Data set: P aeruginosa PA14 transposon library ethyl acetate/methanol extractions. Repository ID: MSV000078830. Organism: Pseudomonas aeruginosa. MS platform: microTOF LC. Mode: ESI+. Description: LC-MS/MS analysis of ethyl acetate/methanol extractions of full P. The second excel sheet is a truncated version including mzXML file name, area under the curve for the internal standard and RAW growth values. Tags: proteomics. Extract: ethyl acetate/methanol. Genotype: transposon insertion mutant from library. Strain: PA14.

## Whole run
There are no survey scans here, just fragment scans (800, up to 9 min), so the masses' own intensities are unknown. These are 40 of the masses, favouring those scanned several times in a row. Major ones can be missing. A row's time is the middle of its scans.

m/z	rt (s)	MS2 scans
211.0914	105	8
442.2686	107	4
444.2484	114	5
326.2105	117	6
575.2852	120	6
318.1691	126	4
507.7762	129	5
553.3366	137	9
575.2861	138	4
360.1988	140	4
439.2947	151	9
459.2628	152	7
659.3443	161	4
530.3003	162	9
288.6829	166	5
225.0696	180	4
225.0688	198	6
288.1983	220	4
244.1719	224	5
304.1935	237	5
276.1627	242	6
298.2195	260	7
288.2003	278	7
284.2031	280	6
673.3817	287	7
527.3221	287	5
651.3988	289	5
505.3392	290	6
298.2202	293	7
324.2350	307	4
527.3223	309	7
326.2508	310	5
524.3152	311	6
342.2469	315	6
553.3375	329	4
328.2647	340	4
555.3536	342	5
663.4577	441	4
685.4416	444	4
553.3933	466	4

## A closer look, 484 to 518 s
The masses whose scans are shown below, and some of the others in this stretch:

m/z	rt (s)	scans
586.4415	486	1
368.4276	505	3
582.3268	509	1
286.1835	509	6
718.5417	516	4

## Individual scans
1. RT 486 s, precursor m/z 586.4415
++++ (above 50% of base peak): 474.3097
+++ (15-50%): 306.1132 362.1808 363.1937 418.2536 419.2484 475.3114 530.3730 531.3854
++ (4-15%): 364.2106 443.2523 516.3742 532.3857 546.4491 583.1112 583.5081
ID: Likely formula C36H60NO3P ([M+H]+, ion C36H61NO3P+). Class: Benzene and substituted derivatives.
Structure candidates for C36H60NO3P [M+H]+, most likely first: 11% CCCCN(CCCC)P(=O)(Oc1ccc(C(C)(C)C)cc1C(C)(C)C)Oc1ccc(C(C)(C)C)cc1C(C)(C)C (in silico) | 3% CC(C)(C)c1cc(C(C)(C)C)c(OP(N)(=O)Oc2c(C(C)(C)C)cc(C(C)(C)C)cc2C(C)(C)C)c(C(C)(C)C)c1 (in silico) | 86% none of these
Peak formulas, by exact mass: 532.3857 = C32H55NO3P+ loss of C4H6 | 530.3730 = C32H53NO3P+ loss of C4H8 | 474.3097 = C28H45NO3P+ loss of C8H16 | 418.2536 = C24H37NO3P+ loss of C12H24

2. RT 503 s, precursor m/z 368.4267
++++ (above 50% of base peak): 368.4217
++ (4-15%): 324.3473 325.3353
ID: Tentative composition C25H54N+. A better scan would help confirm this.

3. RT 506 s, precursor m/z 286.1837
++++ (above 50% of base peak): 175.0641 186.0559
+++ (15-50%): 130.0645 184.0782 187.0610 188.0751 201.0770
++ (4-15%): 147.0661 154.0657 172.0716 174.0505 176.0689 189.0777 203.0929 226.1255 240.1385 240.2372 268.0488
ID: Probably not a sample metabolite as such: calcium adduct ion, CaC15H29NNa+.

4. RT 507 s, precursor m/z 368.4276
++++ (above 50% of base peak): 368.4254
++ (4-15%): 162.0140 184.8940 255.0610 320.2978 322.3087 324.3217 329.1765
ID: Tentative composition C25H54N+. A better scan would help confirm this.

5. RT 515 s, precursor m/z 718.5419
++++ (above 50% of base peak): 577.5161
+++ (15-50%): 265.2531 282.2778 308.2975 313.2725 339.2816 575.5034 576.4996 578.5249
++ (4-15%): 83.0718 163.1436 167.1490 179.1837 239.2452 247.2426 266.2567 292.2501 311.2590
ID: Likely formula C39H76NO8P ([M+H]+, ion C39H77NO8P+). Class: Glycerophospholipids.
Peak formulas, by exact mass: 578.5249 = C33H73NO4P+ loss of C6H4O4 | 577.5161 = C37H69O4+ loss of C2H8NO4P | 576.4996 = C36H66NO4+ | 575.5034 = C37H67O4+ | 313.2725 = C19H37O3+ | 311.2590 = C19H35O3+ | 308.2975 = C20H38NO+ | 292.2501 = C15H34NO4+ | 282.2778 = C18H36NO+ | 265.2531 = C18H33O+ | 247.2426 = C18H31+

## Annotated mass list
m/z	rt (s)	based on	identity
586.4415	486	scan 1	probably C36H60NO3P [M+H]+
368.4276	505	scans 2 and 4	tentatively C25H54N+
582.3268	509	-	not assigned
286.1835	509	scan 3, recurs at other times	probably a calcium adduct ion (perhaps background, or a peak's tail)
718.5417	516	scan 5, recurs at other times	probably C39H76NO8P [M+H]+ (perhaps background, or a peak's tail)